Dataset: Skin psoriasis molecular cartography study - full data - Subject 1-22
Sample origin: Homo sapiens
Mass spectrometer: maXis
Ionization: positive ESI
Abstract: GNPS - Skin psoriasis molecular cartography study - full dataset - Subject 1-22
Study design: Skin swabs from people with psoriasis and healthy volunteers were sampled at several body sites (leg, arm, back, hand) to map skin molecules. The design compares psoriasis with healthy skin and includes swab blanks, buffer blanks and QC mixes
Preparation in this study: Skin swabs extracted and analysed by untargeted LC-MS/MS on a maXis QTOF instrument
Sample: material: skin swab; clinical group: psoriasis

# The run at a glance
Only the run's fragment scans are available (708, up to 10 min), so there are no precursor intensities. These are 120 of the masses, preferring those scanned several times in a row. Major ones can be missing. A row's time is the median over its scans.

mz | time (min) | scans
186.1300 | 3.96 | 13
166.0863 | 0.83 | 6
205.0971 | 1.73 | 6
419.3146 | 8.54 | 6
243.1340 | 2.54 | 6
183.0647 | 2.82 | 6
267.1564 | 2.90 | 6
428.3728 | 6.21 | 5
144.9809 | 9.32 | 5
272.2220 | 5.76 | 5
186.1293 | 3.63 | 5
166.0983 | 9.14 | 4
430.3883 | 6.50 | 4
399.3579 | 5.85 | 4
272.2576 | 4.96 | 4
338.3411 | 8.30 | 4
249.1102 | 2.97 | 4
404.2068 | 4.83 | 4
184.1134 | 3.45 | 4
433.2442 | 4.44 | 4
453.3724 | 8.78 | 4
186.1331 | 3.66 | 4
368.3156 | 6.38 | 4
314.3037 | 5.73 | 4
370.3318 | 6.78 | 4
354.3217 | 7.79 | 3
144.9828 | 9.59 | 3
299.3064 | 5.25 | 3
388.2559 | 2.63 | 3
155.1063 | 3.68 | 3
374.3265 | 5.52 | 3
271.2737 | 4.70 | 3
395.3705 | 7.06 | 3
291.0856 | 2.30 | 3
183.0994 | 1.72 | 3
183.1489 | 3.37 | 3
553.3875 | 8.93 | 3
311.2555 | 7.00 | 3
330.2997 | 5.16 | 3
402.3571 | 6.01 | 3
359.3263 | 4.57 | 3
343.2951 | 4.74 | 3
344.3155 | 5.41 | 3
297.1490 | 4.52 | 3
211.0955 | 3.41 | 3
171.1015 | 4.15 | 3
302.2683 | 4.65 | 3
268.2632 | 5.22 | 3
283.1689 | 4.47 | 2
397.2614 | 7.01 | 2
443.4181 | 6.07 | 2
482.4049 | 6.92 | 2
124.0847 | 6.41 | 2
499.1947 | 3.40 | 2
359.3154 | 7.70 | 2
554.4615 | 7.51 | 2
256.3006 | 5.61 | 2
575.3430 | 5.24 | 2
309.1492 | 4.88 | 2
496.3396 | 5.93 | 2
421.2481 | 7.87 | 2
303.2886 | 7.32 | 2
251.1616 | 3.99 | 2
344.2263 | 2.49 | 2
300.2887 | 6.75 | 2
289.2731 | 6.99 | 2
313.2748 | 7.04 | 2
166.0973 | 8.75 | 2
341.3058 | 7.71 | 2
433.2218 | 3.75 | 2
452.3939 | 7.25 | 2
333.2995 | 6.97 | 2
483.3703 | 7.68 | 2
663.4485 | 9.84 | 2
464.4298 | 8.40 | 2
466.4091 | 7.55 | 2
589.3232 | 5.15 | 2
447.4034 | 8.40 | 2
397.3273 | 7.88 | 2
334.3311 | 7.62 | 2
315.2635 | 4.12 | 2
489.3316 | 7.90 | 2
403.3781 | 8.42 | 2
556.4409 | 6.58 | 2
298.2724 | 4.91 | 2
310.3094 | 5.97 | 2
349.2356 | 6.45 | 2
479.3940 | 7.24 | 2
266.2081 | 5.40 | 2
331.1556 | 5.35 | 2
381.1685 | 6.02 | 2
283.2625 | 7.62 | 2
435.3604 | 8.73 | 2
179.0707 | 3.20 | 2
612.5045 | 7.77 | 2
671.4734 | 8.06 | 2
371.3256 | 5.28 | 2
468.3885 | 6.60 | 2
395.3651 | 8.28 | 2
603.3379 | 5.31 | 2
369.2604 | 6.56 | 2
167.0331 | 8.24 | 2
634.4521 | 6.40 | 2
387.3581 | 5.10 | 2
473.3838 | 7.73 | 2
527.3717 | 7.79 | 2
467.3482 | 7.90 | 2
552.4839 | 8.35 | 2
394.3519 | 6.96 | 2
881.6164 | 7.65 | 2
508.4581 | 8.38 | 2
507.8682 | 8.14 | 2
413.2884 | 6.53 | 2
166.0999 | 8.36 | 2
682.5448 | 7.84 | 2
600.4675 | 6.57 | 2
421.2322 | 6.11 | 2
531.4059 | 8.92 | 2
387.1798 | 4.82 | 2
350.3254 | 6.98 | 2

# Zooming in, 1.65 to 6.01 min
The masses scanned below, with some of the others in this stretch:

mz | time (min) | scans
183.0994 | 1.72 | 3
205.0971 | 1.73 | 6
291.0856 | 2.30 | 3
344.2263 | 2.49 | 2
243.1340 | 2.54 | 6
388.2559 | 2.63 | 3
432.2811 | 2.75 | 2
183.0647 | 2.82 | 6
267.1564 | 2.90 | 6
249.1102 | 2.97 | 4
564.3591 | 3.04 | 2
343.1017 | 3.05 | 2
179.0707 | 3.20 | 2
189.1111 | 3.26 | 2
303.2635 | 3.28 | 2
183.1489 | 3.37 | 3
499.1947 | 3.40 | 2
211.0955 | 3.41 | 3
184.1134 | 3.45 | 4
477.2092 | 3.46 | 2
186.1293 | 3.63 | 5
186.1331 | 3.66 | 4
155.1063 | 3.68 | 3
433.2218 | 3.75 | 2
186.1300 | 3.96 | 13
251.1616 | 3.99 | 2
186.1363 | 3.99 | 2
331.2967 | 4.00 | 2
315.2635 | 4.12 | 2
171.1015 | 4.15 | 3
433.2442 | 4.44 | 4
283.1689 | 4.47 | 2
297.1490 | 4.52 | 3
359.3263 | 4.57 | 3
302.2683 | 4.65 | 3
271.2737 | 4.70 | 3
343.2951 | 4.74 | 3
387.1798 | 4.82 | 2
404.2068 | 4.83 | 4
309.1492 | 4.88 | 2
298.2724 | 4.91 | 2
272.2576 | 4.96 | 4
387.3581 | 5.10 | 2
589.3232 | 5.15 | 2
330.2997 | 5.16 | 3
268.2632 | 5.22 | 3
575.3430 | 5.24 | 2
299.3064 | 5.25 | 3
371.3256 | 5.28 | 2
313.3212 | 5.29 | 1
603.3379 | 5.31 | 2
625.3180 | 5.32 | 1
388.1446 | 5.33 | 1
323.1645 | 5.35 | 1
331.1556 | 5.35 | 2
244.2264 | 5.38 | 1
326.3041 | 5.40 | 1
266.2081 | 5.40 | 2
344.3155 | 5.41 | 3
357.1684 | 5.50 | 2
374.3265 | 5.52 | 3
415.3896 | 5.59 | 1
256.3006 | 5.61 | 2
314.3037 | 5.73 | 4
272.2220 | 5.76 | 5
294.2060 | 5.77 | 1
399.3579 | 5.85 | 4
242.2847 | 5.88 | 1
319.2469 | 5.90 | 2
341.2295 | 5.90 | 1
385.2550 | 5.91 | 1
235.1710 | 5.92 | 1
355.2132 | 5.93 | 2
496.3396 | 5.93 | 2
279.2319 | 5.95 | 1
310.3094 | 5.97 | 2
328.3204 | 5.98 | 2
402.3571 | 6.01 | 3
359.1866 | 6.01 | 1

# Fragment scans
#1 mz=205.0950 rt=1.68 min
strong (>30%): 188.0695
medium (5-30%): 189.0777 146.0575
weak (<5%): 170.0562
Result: Tryptophan, NC(Cc1c[nH]c2ccccc12)C(=O)O; C11H12N2O2, [M+H]+. No standard was run. Likely class: Indoles and derivatives.
Candidates for C11H12N2O2 [M+H]+, with the chance of each: 0.96 Tryptophan, NC(Cc1c[nH]c2ccccc12)C(=O)O; 0.04 something else
Peak assignments: 188.0695 C11H10NO2+; 189.0777 C11H11NO2+•

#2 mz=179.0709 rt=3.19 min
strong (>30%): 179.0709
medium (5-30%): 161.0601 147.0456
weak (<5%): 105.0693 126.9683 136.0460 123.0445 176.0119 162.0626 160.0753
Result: C10H11O3+; most likely C10H10O3 as [M+H]+. No structure assigned.
Candidates for C10H10O3 [M+H]+, with the chance of each: 0.18 Coniferyl aldehyde, COc1cc(C=CC=O)ccc1O; 0.82 something else
Peak assignments: 105.0693 C8H9+; 123.0445 C7H7O2+; 161.0601 C10H9O2+; 179.0709 C10H11O3+ (precursor)

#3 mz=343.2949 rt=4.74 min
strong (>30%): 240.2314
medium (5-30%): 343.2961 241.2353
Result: The ion is C19H39N2O3+.
Peak assignments: 240.2314 C15H30NO+; 343.2961 C19H39N2O3+ (precursor)

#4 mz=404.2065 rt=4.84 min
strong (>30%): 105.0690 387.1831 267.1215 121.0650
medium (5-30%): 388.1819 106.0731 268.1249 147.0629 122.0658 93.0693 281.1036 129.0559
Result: C22H30NO6+; most likely C22H26O6 as [M+NH4]+. No structure assigned.
Candidates for C22H26O6 [M+NH4]+, with the chance of each: 0.47 Cc1ccc(C2OC3COC(c4ccc(C)cc4)OC3C(C(O)CO)O2)cc1; 0.06 Cc1cccc(C2OC3COC(c4cccc(C)c4)OC3C(C(O)CO)O2)c1; 0.05 Cc1ccccc1C1OC2COC(c3ccccc3C)OC2C(C(O)CO)O1; 0.04 Cc1ccc(C2OCC(C3OC(c4ccc(C)cc4)OC3C(O)CO)O2)cc1; 0.38 something else
Peak assignments: 93.0693 C7H9+; 105.0690 C8H9+; 121.0650 C8H9O+; 267.1215 C14H19O5+; 281.1036 C14H17O6+

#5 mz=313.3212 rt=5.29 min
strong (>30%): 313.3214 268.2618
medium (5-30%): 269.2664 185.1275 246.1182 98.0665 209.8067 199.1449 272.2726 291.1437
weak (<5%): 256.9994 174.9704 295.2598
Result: Best ion formula, uncertain: C19H41N2O+.
Candidates for C19H40N2O [M+H]+, with the chance of each: 0.13 N-[2-(dimethylamino)ethyl]pentadecanamide, CCCCCCCCCCCCCCC(=O)NCCN(C)C; 0.09 N-[3-(dimethylamino)propyl]tetradecanamide, CCCCCCCCCCCCCC(=O)NCCCN(C)C; 0.04 N-[2-(dimethylamino)ethyl]-N-methyltetradecanamide, CCCCCCCCCCCCCC(=O)N(C)CCN(C)C; 0.74 something else
Peak assignments: 268.2618 C17H34NO+; 313.3214 C19H41N2O+ (precursor)

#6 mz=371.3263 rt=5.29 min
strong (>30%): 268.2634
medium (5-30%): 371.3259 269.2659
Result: Best ion formula, uncertain: C21H43N2O3+.
Peak assignments: 268.2634 C17H34NO+; 371.3259 C21H43N2O3+ (precursor)

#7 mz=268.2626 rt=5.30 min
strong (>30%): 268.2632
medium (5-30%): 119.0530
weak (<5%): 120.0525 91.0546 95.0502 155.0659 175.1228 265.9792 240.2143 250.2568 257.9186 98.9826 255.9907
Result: Best ion formula, uncertain: C17H34NO+. This scan alone may not settle the call.

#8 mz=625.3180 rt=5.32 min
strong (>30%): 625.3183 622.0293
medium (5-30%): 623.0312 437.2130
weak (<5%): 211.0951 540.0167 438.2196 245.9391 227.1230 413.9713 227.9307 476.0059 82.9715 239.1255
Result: Best ion formula, uncertain: C30H50NaO12+. This scan alone may not settle the call.

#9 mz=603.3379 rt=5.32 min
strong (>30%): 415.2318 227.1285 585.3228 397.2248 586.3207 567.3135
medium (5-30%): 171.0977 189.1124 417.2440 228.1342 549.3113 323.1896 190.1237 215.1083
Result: Best ion formula, uncertain: C30H51O12+.
Peak assignments: 189.1124 C9H17O4+; 227.1285 C12H19O4+; 397.2248 C21H33O7+; 415.2318 C21H35O8+; 567.3135 C30H47O10+; 585.3228 C30H49O11+

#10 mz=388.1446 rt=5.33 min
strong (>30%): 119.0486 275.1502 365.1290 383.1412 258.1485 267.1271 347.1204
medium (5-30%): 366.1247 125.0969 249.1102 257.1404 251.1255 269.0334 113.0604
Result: Low-mass fragments fit 125.0969 C8H13O+, 113.0604 C6H9O2+. No confident formula. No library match.

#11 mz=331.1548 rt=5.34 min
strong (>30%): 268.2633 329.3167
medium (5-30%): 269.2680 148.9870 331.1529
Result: Best ion formula, uncertain: C14H28NaO5S+. Another ion of the same compound would help confirm this. Some main peaks are unassigned, so the spectrum may be mixed.

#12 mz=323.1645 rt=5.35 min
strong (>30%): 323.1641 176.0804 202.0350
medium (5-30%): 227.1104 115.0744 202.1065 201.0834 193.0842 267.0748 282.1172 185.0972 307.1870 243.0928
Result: Best ion formula, uncertain: C21H23O3+. This scan alone may not settle the call. Some main peaks are unassigned, so the spectrum may be mixed.

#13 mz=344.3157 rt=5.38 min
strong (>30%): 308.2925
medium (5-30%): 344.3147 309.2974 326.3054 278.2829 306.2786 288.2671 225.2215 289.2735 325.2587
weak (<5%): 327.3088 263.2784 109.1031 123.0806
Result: C20H42NO3+; most likely C20H41NO3 as [M+H]+. No structure assigned.
Peak assignments: 123.0806 C8H11O+; 225.2215 C15H29O+; 278.2829 C19H36N+; 289.2735 C17H37O3+; 308.2925 C20H38NO+; 326.3054 C20H40NO2+; 344.3147 C20H42NO3+ (precursor)

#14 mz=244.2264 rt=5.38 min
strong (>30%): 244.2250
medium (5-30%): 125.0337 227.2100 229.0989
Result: Best ion formula, uncertain: C14H30NO2+.

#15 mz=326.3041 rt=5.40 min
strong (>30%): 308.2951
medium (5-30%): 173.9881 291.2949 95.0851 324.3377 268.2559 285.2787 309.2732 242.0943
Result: The ion is C20H40NO2+.
Peak assignments: 95.0851 C7H11+; 285.2787 C18H37O2+; 308.2951 C20H38NO+

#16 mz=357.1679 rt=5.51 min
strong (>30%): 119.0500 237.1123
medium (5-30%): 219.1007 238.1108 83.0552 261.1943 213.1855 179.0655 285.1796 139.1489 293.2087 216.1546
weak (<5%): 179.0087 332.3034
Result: Best ion formula, uncertain: C21H25O5+. This scan alone may not settle the call.
Peak assignments: 119.0500 C8H7O+; 139.1489 C10H19+; 219.1007 C13H15O3+; 237.1123 C13H17O4+

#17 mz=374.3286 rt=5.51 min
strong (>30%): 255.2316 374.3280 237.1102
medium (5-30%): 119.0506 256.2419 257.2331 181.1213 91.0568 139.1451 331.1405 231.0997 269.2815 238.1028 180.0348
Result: Best ion formula, uncertain: C21H44NO4+. This scan alone may not settle the call.
Peak assignments: 181.1213 C11H17O2+; 255.2316 C16H31O2+; 374.3280 C21H44NO4+ (precursor)

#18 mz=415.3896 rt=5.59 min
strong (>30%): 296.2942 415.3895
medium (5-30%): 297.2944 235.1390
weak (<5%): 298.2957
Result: Candidate ion formulas, none certain: C24H51N2O3+ 0.08. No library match.

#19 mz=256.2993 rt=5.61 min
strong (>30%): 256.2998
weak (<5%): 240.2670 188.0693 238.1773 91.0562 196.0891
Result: The ion is C17H38N+.

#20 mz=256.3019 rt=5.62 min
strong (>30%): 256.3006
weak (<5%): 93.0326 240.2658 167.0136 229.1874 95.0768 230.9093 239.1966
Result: Best ion formula, uncertain: C17H38N+. This scan alone may not settle the call.

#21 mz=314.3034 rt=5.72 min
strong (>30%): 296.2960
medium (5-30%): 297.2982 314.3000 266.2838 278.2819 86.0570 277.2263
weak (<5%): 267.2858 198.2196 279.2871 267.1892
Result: A weak lead: SPB 19:1;O2, C19H39NO2, [M+H]+. This scan alone may not settle the call.
Peak assignments: 266.2838 C18H36N+; 278.2819 C19H36N+; 296.2960 C19H38NO+

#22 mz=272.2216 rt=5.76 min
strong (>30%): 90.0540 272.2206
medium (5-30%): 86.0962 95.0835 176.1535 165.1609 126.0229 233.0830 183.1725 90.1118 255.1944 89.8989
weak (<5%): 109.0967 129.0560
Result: C15H30NO3+; most likely C15H29NO3 as [M+H]+. No structure assigned. Likely class: Carboxylic acids and derivatives. This scan alone may not settle the call.
Candidates for C15H29NO3 [M+H]+, with the chance of each: 0.11 2-(dodecanoylamino)propanoic acid, CCCCCCCCCCCC(=O)NC(C)C(=O)O; 0.04 N-Dodecanoyl-N-methylglycine, CCCCCCCCCCCC(=O)N(C)CC(=O)O; 0.85 something else
Peak assignments: 86.0962 C5H12N+; 90.0540 C3H8NO2+; 255.1944 C15H27O3+; 272.2206 C15H30NO3+ (precursor)

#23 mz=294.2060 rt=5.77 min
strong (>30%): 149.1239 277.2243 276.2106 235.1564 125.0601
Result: Comes out with scan 22, and the two masses fit one molecule, C15H29NO3, as [M+H]+ there and [M+Na]+ here. That would make the ion C15H29NNaO3+.

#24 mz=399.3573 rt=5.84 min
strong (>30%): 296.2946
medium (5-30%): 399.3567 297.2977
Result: Likely pendecamaine, CCCCCCCCCCCCCCCC(=O)NCCC[N+](C)(C)CC(=O)[O-] or a close isomer (C23H46N2O3, [M+H]+).
Peak assignments: 296.2946 C19H38NO+; 399.3567 C23H47N2O3+ (precursor)

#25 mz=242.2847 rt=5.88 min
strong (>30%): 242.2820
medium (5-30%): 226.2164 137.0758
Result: Best ion formula, uncertain: C16H36N+. This scan alone may not settle the call.

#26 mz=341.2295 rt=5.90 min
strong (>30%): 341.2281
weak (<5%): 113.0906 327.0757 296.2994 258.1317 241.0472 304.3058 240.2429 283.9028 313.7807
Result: Best ion formula, uncertain: C17H34NaO5+. Another ion of the same compound would help confirm this.

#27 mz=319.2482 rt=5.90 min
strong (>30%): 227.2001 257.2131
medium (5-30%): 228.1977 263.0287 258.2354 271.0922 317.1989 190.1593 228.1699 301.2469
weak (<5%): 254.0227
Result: Best ion formula, uncertain: C17H35O5+. This scan alone may not settle the call.

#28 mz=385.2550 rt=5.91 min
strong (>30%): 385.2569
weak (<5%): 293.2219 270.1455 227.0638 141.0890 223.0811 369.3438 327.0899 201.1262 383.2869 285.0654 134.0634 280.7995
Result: Best ion formula, uncertain: C19H38NaO6+. Another ion of the same compound would help confirm this.

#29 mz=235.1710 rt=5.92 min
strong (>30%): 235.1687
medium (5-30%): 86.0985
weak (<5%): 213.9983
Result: Best ion formula, uncertain: C15H23O2+. May be an in-source fragment.

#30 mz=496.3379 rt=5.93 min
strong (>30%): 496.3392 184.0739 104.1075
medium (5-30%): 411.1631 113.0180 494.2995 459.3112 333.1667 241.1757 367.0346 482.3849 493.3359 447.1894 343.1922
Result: lysophosphatidylcholine; LPC 16:0; C24H50NO7P; [M+H]+.
Peak assignments: 104.1075 C5H14NO+; 184.0739 C5H15NO4P+; 496.3392 C24H51NO7P+ (precursor)

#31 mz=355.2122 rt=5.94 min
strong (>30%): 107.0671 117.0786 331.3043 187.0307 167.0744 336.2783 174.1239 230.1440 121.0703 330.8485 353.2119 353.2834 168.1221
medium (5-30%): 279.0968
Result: Best ion formula, uncertain: C16H35O6S+. This scan alone may not settle the call. Some main peaks are unassigned, so the spectrum may be mixed.

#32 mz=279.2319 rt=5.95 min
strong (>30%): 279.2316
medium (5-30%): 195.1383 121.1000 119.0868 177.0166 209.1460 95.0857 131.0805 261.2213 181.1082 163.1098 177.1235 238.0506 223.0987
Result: The ion is C18H31O2+.

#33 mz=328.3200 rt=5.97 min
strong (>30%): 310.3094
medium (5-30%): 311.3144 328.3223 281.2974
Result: The ion is C20H42NO2+.
Peak assignments: 310.3094 C20H40NO+; 328.3223 C20H42NO2+ (precursor)

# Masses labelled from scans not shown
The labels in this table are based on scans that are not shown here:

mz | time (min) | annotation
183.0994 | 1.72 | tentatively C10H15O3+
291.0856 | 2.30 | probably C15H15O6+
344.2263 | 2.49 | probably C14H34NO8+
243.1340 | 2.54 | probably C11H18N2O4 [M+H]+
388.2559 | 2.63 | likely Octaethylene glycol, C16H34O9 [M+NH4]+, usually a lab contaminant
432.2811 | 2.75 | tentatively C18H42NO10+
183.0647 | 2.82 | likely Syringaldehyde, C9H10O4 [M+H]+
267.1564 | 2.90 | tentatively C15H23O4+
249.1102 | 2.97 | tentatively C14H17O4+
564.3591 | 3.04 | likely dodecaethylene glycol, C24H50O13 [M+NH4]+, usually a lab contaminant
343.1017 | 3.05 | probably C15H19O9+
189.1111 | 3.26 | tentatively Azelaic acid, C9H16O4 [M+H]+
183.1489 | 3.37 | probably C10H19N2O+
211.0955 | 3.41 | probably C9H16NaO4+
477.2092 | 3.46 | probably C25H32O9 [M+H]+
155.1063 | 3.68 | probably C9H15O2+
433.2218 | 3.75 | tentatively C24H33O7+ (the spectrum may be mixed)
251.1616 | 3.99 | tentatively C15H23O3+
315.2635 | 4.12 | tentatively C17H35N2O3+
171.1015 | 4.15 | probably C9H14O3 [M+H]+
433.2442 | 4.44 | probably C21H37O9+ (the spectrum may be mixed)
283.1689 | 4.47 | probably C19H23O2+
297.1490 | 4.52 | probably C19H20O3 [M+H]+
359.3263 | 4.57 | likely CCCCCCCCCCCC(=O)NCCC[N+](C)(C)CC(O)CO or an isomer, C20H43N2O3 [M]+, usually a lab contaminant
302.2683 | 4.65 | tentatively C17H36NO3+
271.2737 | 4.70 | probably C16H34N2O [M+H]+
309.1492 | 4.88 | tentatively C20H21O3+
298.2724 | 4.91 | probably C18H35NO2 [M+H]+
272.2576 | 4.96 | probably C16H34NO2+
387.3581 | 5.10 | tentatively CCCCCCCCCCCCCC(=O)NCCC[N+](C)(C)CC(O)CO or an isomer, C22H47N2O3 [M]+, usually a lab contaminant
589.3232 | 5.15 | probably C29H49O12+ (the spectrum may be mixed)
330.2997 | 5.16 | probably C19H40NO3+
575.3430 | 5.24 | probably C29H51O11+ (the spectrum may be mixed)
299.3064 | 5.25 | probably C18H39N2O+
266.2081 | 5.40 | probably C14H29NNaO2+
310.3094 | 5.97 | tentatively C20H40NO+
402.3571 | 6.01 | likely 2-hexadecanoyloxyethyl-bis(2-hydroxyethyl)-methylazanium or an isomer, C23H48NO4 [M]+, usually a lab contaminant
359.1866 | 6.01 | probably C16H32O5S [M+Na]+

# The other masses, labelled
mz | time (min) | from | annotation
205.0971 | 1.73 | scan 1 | Tryptophan, C11H12N2O2 [M+H]+
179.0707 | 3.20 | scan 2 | probably C10H10O3 [M+H]+
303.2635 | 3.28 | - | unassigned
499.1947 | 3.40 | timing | probably [M+Na]+ of the molecule that gives 477.2092 (C25H32O9)
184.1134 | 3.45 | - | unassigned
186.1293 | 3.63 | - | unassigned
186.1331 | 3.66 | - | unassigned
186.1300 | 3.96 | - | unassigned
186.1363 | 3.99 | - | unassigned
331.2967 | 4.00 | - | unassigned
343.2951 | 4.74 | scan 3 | C19H39N2O3+
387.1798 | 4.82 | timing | probably [M+H]+ of the molecule that gives 404.2068 (C22H26O6)
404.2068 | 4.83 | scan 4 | probably C22H26O6 [M+NH4]+
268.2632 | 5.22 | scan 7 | tentatively C17H34NO+
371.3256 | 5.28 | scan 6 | tentatively C21H43N2O3+
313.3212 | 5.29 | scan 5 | tentatively C19H41N2O+
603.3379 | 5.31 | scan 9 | tentatively C30H51O12+
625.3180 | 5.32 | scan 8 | tentatively C30H50NaO12+
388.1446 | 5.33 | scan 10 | unassigned
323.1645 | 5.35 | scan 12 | tentatively C21H23O3+ (the spectrum may be mixed)
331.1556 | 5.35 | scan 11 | tentatively C14H28NaO5S+ (the spectrum may be mixed)
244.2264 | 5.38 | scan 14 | tentatively C14H30NO2+
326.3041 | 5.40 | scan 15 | C20H40NO2+
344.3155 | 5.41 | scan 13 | probably C20H41NO3 [M+H]+
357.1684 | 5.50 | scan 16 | tentatively C21H25O5+
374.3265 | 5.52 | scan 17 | tentatively C21H44NO4+
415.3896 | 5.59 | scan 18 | unassigned
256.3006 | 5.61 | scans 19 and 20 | probably C17H38N+
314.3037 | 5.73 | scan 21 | tentatively SPB 19:1;O2, C19H39NO2 [M+H]+
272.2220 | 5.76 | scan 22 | probably C15H29NO3 [M+H]+
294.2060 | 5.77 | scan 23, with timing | probably [M+Na]+ of the molecule that gives 272.2220 (C15H29NO3)
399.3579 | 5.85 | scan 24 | likely pendecamaine or an isomer, C23H46N2O3 [M+H]+, usually a lab contaminant
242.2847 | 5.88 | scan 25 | tentatively C16H36N+
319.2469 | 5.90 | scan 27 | tentatively C17H35O5+
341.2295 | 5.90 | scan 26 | tentatively C17H34NaO5+
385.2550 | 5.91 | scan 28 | tentatively C19H38NaO6+
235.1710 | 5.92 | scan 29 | tentatively C15H23O2+
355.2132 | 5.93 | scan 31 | tentatively C16H35O6S+ (the spectrum may be mixed)
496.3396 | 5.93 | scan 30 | LPC 16:0, C24H50NO7P [M+H]+
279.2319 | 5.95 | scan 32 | probably C18H31O2+
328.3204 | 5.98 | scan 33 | C20H42NO2+

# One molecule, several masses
- At 3.46 min, 2 masses probably come from one molecule, C25H32O9: 477.2092 [M+H]+ and 499.1947 [M+Na]+.
- At 4.83 min, 2 masses probably come from one molecule, C22H26O6: 404.2068 [M+NH4]+ and 387.1798 [M+H]+.
- At 5.76 min, 2 masses probably come from one molecule, C15H29NO3: 272.2220 [M+H]+ and 294.2060 [M+Na]+.